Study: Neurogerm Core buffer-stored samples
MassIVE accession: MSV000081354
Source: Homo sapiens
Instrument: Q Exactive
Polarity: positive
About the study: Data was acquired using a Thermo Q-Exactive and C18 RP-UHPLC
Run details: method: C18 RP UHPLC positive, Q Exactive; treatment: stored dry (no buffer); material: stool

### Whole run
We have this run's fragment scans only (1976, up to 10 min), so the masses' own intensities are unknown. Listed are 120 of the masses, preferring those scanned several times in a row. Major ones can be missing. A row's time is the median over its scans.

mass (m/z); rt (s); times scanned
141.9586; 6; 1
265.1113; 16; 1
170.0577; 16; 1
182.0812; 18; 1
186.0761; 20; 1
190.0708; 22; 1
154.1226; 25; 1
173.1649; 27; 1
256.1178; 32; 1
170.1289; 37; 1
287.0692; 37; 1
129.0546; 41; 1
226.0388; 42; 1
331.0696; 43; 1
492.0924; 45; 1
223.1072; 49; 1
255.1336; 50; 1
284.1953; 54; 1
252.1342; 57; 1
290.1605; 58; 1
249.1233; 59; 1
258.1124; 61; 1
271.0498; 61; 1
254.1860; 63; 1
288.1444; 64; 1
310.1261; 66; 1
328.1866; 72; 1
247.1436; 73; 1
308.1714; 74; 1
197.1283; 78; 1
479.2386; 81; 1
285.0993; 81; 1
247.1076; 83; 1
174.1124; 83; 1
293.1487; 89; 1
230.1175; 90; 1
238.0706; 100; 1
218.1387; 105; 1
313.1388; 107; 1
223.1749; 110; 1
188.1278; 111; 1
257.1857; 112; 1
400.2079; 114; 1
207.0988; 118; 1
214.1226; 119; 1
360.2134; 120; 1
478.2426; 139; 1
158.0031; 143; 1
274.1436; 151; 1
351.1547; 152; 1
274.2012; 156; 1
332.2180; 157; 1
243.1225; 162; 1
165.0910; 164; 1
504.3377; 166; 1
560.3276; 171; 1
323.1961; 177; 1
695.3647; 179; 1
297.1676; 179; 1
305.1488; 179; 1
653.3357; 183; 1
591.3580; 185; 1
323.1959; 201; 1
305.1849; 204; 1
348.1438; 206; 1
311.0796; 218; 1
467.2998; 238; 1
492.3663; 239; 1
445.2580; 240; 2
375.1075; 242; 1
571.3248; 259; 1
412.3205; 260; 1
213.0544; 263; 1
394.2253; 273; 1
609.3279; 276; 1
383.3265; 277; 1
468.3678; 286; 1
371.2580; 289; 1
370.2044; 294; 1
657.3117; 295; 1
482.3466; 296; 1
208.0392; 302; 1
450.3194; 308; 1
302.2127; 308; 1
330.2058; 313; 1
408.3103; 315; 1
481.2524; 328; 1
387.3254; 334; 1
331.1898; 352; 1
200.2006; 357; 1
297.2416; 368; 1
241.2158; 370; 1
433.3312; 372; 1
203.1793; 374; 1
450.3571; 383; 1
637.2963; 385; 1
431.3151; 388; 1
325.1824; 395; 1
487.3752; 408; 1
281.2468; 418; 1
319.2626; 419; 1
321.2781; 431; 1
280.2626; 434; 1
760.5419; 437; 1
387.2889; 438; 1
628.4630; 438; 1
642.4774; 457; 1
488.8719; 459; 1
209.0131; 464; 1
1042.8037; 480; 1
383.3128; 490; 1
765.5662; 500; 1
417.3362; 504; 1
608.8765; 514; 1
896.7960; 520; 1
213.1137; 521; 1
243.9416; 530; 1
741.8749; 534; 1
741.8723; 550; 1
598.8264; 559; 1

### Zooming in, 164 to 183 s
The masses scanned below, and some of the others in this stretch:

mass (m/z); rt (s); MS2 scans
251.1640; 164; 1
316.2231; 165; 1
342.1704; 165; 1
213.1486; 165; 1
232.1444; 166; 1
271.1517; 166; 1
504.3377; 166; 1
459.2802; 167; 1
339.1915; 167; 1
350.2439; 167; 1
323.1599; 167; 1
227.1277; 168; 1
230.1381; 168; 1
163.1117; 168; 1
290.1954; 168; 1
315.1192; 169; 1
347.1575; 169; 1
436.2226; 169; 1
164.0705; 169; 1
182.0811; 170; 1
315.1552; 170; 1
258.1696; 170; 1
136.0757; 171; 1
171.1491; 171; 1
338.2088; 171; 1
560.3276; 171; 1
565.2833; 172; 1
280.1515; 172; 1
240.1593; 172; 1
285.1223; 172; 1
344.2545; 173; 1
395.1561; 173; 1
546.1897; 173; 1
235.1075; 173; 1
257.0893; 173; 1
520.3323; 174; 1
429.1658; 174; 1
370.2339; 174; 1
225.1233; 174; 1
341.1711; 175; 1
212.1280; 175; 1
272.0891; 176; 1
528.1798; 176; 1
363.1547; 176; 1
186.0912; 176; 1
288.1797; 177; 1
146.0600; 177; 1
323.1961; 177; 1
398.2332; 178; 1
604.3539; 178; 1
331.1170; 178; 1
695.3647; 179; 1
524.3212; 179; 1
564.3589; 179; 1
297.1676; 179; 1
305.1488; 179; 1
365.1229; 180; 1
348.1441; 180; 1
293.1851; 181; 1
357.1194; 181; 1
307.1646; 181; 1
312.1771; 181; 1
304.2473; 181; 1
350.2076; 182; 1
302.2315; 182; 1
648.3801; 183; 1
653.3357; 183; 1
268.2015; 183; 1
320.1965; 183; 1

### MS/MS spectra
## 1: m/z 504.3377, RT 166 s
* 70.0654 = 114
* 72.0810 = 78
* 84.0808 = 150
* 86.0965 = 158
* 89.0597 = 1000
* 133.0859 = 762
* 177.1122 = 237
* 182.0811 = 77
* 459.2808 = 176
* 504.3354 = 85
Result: Precursor loses C2H7N to 459.2808. [M+NH4]+ of C22H46O11; best candidate, uncertain: CCOCCOCCOCCOCCOCCOCCOCCOCCOCCOCCO. (p = 0.60). Likely class: Organooxygen compounds.
Chance of each structure for C22H46O11 [M+NH4]+:
- CCOCCOCCOCCOCCOCCOCCOCCOCCOCCOCCO: 0.60
- OCCOCCOCCOCCOCCCCOCCOCCOCCOCCOCCO: 0.03
- none of these: 0.37

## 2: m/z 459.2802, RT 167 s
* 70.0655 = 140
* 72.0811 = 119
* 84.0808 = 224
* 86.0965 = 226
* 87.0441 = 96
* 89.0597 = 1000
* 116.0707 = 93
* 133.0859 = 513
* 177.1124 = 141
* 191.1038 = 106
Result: Low-mass fragments fit 133.0859 C6H13O3+, 89.0597 C4H9O2+, 86.0965 C5H12N+, 84.0808 C5H10N+, 70.0655 C4H8N+. Often a marker: 133.0859 (polyethylene glycol unit), 89.0597 (polyethylene glycol unit), 86.0965 (leucine or isoleucine immonium); isomers are possible. No confident formula. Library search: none.

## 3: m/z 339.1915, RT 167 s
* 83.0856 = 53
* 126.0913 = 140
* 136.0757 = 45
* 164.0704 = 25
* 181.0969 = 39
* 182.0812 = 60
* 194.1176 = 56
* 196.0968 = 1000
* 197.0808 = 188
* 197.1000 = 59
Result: Tentative composition C17H27N2O5+. This ion alone may not settle the call. (p = 0.69)

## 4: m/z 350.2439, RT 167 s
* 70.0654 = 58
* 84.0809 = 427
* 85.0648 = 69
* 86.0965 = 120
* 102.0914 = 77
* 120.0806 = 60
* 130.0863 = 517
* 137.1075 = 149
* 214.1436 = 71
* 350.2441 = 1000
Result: Low-mass fragments fit 137.1075 C8H13N2+, 130.0863 C6H12NO2+, 102.0914 C5H12NO+, 86.0965 C5H12N+, 84.0809 C5H10N+. Often a marker: 86.0965 (leucine or isoleucine immonium), 84.0809 (lysine or pipecolate immonium); isomers are possible. Formula candidates: C19H32N3O3+ 0.73. Top candidate: [M+H]+ of C19H31N3O3. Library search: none.

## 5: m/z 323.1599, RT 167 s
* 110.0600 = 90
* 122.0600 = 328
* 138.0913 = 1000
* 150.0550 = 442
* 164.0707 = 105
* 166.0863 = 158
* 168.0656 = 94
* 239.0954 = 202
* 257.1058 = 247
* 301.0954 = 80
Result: Tentative composition C16H23N2O5+. The call may need more than this one scan. (p = 0.68)

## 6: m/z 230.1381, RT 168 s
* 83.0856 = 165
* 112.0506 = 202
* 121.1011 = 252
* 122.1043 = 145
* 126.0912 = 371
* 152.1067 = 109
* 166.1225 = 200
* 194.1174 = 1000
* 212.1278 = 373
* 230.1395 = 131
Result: Likely formula C11H19NO4 ([M+H]+, ion C11H20NO4+). (p = 0.84)

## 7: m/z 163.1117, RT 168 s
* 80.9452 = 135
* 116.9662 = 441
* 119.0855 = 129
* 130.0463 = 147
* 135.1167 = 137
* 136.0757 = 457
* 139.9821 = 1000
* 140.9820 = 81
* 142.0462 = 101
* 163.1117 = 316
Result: Precursor loses CO to 135.1167. Tentative composition C11H15O+. Some main peaks are unassigned, so the spectrum may be mixed.

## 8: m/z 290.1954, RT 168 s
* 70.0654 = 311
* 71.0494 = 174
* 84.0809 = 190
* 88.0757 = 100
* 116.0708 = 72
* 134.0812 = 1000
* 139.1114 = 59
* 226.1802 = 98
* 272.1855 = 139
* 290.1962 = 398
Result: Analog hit: 3-hydroxynonanoyl proline | CCCCCCC(O)CC(=O)N1CCCC1C(=O)O | [M+H]+ | delta +18.0106 | +H2O. 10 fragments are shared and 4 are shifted. That gives C14H28NO5+. The formula is firmer than the structure.

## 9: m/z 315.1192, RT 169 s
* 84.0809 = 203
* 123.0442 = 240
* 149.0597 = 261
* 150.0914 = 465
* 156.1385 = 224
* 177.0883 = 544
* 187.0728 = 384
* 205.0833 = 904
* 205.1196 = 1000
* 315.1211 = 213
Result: Low-mass fragments fit 156.1385 C9H18NO+, 150.0914 C9H12NO+, 123.0442 C7H7O2+, 84.0809 C5H10N+. Often a marker: 84.0809 (lysine or pipecolate immonium); isomers are possible. No confident formula. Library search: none.

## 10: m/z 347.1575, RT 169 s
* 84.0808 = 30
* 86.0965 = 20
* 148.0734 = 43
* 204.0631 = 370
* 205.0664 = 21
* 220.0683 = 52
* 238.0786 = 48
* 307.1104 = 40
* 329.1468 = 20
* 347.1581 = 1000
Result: Tentative composition C16H24N2NaO5+. This ion alone may not settle the call. (p = 0.70)

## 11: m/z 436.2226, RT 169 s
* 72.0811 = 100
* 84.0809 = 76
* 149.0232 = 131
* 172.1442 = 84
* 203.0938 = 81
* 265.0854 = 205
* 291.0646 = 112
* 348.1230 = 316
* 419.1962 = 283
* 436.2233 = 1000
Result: Likely formula C25H29N3O4 ([M+H]+, ion C25H30N3O4+). (p = 0.94).
Chance of each structure for C25H29N3O4 [M+H]+:
- Cadabicine, O=C1C=Cc2ccc(O)c(c2)Oc2ccc(cc2)C=CC(=O)NCCCNCCCCN1: 0.19
- O=C1C=Cc2ccc(cc2)Oc2cc(ccc2O)C=CC(=O)NCCCNCCCCN1 (in silico): 0.06
- none of these: 0.75

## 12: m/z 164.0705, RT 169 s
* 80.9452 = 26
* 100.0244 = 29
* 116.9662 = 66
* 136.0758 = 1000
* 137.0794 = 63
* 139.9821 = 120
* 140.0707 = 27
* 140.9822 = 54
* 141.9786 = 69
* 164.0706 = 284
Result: Ion formula C9H10NO2+; adduct and structure open. This ion alone may not settle the call. (p = 0.97)

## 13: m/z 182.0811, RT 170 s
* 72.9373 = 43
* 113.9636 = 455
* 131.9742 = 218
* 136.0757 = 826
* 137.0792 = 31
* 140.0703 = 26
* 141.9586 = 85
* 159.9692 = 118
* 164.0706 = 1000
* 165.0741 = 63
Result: Likely formula C9H11NO3 ([M+H]+, ion C9H12NO3+). (p = 0.90)

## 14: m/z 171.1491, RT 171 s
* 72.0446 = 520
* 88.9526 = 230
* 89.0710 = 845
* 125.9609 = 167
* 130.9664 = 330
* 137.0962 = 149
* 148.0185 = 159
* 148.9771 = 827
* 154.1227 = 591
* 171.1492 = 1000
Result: Precursor loses NH3 to 154.1227. [M+H]+ of C9H18N2O; best candidate, uncertain: 3-Cyclohexyl-1,1-dimethylurea, CN(C)C(=O)NC1CCCCC1.

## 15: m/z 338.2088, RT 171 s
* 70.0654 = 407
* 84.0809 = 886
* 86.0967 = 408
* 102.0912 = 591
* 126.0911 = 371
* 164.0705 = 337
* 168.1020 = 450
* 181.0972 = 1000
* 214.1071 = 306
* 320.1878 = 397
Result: Low-mass fragments fit 86.0967 C5H12N+, 84.0809 C5H10N+, 70.0654 C4H8N+. Often a marker: 86.0967 (leucine or isoleucine immonium), 84.0809 (lysine or pipecolate immonium), 70.0654 (proline immonium); isomers are possible. No confident formula. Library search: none.

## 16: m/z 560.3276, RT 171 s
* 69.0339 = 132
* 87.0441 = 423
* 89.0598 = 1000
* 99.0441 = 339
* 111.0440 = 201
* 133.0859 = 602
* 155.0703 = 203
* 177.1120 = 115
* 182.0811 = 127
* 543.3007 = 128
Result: Likely formula C24H46O13 ([M+NH4]+, ion C24H50NO13+). (p = 0.98)

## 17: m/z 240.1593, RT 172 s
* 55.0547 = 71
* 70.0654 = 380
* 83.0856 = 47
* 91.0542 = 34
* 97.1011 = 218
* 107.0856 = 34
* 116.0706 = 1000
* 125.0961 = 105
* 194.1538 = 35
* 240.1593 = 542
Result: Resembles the [M+H-H2O]+ spectrum of 3-hydroxylauroyl proline (CCCCCCCCCC(O)CC(=O)N1CCCC1C(=O)O, m/z 296.2220); the precursor differs by -C4H8. (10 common, 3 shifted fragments) Ion formula C13H22NO3+. The link is tentative.

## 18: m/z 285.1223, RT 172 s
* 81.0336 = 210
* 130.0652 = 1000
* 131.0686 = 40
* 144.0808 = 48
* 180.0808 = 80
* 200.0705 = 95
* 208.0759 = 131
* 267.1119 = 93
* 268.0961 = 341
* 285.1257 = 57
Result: C16H16N2O3, [M+H]+: c1(CC(NCc2ccco2)C(=O)O)c[nH]c2ccccc12 or an isomer (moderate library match).

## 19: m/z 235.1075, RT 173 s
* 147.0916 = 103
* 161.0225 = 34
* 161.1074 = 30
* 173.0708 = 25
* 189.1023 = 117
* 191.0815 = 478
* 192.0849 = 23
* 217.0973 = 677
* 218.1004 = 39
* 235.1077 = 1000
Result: Ion formula C12H15N2O3+; adduct and structure open. (p = 1.00)

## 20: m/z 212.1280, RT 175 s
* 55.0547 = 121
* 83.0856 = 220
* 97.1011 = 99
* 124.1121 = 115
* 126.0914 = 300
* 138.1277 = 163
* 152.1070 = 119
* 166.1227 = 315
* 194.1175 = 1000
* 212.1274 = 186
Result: Likely formula C11H17NO3 ([M+H]+, ion C11H18NO3+). (p = 0.84)

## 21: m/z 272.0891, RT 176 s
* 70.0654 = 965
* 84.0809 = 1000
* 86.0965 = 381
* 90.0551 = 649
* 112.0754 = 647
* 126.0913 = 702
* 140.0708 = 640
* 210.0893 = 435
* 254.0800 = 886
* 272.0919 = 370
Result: Precursor loses H2O to 254.0800. Low-mass fragments fit 140.0708 C7H10NO2+, 126.0913 C7H12NO+, 90.0551 C3H8NO2+, 84.0809 C5H10N+, 70.0654 C4H8N+. Often a marker: 84.0809 (lysine or pipecolate immonium), 70.0654 (proline immonium); isomers are possible. Formula candidates: C8H19NO7P+ 0.58; C13H15NNaO4+ 0.35. Top candidate: [M+H]+ of C8H18NO7P. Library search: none.

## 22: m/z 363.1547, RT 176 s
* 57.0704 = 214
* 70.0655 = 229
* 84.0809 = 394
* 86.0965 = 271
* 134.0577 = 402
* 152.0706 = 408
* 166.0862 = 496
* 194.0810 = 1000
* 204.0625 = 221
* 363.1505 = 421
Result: Likely formula C18H22N2O6 ([M+H]+, ion C18H23N2O6+). (p = 0.90)

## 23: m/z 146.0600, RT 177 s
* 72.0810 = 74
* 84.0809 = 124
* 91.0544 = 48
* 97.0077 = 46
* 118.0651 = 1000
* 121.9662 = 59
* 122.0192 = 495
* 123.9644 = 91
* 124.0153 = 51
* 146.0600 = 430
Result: Ion formula C9H8NO+; adduct and structure open. (p = 1.00) Likely class: Indoles and derivatives.

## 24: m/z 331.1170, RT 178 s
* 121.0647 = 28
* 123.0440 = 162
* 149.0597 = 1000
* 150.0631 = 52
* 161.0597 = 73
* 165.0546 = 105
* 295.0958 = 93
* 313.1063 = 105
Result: Ion formula C18H19O6+; adduct and structure open. (p = 1.00) Likely class: Furanoid lignans.

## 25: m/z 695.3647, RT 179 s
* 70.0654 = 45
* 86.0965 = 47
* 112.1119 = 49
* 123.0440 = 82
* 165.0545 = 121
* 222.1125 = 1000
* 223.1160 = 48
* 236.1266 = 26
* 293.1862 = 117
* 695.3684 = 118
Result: Ion formula C37H51N4O9+; adduct and structure open. (p = 0.99) Likely class: Phenols.

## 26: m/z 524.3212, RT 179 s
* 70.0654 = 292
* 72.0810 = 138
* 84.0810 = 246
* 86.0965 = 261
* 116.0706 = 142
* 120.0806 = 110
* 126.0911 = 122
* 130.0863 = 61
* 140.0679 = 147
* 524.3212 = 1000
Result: Low-mass fragments fit 116.0706 C5H10NO2+, 86.0965 C5H12N+, 84.0810 C5H10N+, 72.0810 C4H10N+, 70.0654 C4H8N+. Often a marker: 86.0965 (leucine or isoleucine immonium), 84.0810 (lysine or pipecolate immonium), 70.0654 (proline immonium); isomers are possible. No confident formula. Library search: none.

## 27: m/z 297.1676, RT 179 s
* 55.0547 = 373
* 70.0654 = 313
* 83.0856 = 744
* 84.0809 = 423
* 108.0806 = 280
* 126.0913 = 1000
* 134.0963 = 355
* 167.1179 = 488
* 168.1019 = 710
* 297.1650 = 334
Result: Low-mass fragments fit 167.1179 C9H15N2O+, 126.0913 C7H12NO+, 84.0809 C5H10N+, 83.0856 C6H11+, 55.0547 C4H7+. Often a marker: 84.0809 (lysine or pipecolate immonium); isomers are possible. No confident formula. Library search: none.

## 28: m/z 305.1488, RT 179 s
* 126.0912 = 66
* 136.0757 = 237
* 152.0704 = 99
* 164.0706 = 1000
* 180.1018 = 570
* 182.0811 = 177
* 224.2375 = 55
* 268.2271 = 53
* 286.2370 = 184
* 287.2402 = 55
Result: Ion formula C16H21N2O4+; adduct and structure open. (p = 1.00) Likely class: Pyridines and derivatives.

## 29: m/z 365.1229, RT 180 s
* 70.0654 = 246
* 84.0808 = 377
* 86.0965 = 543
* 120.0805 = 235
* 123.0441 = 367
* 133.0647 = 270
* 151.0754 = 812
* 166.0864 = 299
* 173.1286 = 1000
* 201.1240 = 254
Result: Low-mass fragments fit 173.1286 C8H17N2O2+, 123.0441 C7H7O2+, 86.0965 C5H12N+, 84.0808 C5H10N+, 70.0654 C4H8N+. Often a marker: 86.0965 (leucine or isoleucine immonium), 84.0808 (lysine or pipecolate immonium), 70.0654 (proline immonium); isomers are possible. No confident formula. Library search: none.

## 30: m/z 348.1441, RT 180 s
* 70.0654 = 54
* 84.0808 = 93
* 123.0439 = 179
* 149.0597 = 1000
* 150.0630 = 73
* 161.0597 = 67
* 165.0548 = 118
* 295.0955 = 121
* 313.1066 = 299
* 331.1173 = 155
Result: Ion formula C18H22NO6+; adduct and structure open. (p = 0.99) Likely class: Furanoid lignans.

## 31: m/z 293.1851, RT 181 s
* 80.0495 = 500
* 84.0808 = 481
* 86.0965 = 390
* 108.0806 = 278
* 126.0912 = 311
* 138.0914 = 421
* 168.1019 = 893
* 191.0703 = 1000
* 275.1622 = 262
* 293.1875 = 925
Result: Tentative composition C16H25N2O3+. Possibly formed in the source. (p = 0.82)

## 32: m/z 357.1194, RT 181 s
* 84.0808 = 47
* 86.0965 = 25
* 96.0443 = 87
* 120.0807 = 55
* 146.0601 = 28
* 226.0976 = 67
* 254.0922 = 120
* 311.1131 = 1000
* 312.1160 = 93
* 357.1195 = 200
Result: Precursor loses CH2O2 to 311.1131. Tentative composition C17H17N4O5+. (p = 0.51)

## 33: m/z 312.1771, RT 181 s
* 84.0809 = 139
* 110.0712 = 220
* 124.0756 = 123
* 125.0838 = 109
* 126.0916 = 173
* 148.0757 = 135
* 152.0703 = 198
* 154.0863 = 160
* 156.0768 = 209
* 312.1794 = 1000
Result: Low-mass fragments fit 126.0916 C7H12NO+, 110.0712 C5H8N3+, 84.0809 C5H10N+. Often a marker: 110.0712 (histidine immonium), 84.0809 (lysine or pipecolate immonium); isomers are possible. Formula candidates: C12H22N7O3+ 0.37. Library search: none.

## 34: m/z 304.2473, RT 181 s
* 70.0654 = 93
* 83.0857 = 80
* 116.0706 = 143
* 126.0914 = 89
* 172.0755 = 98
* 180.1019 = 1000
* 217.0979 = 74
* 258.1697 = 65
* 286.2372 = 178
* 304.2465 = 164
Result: Precursor loses H2O to 286.2372. Low-mass fragments fit 116.0706 C5H10NO2+, 83.0857 C6H11+, 70.0654 C4H8N+. No confident formula. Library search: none.

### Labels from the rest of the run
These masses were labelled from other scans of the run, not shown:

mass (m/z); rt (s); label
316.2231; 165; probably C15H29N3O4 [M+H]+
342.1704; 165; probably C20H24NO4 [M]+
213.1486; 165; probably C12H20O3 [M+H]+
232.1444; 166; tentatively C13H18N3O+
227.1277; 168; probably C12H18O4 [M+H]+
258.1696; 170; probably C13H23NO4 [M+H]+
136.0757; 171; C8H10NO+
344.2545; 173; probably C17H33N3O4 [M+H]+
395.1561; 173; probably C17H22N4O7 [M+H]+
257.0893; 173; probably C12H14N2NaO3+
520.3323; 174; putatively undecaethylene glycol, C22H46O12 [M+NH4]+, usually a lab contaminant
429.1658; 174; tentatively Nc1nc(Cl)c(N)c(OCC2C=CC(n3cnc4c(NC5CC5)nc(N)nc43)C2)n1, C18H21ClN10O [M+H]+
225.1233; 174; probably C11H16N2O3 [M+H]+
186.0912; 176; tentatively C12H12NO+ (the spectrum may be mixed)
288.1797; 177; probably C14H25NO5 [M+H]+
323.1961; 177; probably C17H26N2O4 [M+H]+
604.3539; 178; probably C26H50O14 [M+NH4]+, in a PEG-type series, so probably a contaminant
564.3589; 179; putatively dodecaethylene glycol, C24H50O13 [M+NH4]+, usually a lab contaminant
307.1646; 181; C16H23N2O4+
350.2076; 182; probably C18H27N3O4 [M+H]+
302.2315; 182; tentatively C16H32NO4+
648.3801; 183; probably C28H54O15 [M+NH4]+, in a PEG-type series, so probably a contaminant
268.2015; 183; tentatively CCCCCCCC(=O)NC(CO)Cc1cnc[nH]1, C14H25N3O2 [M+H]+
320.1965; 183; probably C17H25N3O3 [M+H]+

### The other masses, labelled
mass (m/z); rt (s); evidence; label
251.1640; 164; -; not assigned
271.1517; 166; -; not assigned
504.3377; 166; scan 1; tentatively CCOCCOCCOCCOCCOCCOCCOCCOCCOCCOCCO, C22H46O11 [M+NH4]+, usually a lab contaminant
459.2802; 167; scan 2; not assigned
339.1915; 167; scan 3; tentatively C17H27N2O5+
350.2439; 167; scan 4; not assigned
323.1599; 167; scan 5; tentatively C16H23N2O5+
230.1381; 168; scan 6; probably C11H19NO4 [M+H]+
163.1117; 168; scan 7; tentatively C11H15O+ (the spectrum may be mixed)
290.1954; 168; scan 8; C14H28NO5+
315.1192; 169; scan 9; not assigned
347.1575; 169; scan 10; tentatively C16H24N2NaO5+
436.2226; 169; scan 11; probably C25H29N3O4 [M+H]+
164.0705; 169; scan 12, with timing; probably [M+H-H2O]+ of the molecule that gives 182.0811 (C9H11NO3)
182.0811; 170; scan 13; probably C9H11NO3 [M+H]+
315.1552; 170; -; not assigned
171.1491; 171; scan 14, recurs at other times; tentatively 3-Cyclohexyl-1,1-dimethylurea, C9H18N2O [M+H]+ (perhaps background, or a peak's tail)
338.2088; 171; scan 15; not assigned
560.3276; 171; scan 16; probably C24H46O13 [M+NH4]+, in a PEG-type series, so probably a contaminant
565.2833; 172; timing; probably [M+Na]+ of the molecule that gives 560.3276 (C24H46O13), in a PEG-type series, so probably a contaminant
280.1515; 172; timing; probably [M+Na]+ of the molecule that gives 258.1696 (C13H23NO4)
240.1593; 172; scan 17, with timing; probably [M+H-H2O]+ of the molecule that gives 258.1696 (C13H23NO4)
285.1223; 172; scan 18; tentatively O=C(O)C(Cc1c[nH]c2ccccc12)NCc1ccco1 or an isomer, C16H16N2O3 [M+H]+
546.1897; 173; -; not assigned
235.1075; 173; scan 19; C12H15N2O3+
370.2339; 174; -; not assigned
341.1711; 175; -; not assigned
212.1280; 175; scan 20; probably C11H17NO3 [M+H]+
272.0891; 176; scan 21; not assigned
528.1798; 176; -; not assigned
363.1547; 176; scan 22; probably C18H22N2O6 [M+H]+
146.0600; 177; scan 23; C9H8NO+
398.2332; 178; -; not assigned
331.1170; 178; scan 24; C18H19O6+
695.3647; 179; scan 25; C37H51N4O9+
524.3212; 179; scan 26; not assigned
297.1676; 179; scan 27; not assigned
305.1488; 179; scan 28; C16H21N2O4+
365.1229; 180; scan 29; not assigned
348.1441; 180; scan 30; C18H22NO6+
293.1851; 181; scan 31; tentatively C16H25N2O3+
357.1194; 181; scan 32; tentatively C17H17N4O5+
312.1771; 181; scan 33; not assigned
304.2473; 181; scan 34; not assigned
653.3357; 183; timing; probably [M+Na]+ of the molecule that gives 648.3801 (C28H54O15), in a PEG-type series, so probably a contaminant

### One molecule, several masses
- At 170 s, 2 masses probably come from one molecule, C9H11NO3: 182.0811 [M+H]+ and 164.0705 [M+H-H2O]+.
- At 170 s, 3 masses probably come from one molecule, C13H23NO4: 258.1696 [M+H]+, 280.1515 [M+Na]+ and 240.1593 [M+H-H2O]+.
- At 171 s, 2 masses probably come from one molecule, C24H46O13, in a PEG-type series, so probably a contaminant: 560.3276 [M+NH4]+ and 565.2833 [M+Na]+.
- At 183 s, 2 masses probably come from one molecule, C28H54O15, in a PEG-type series, so probably a contaminant: 648.3801 [M+NH4]+ and 653.3357 [M+Na]+.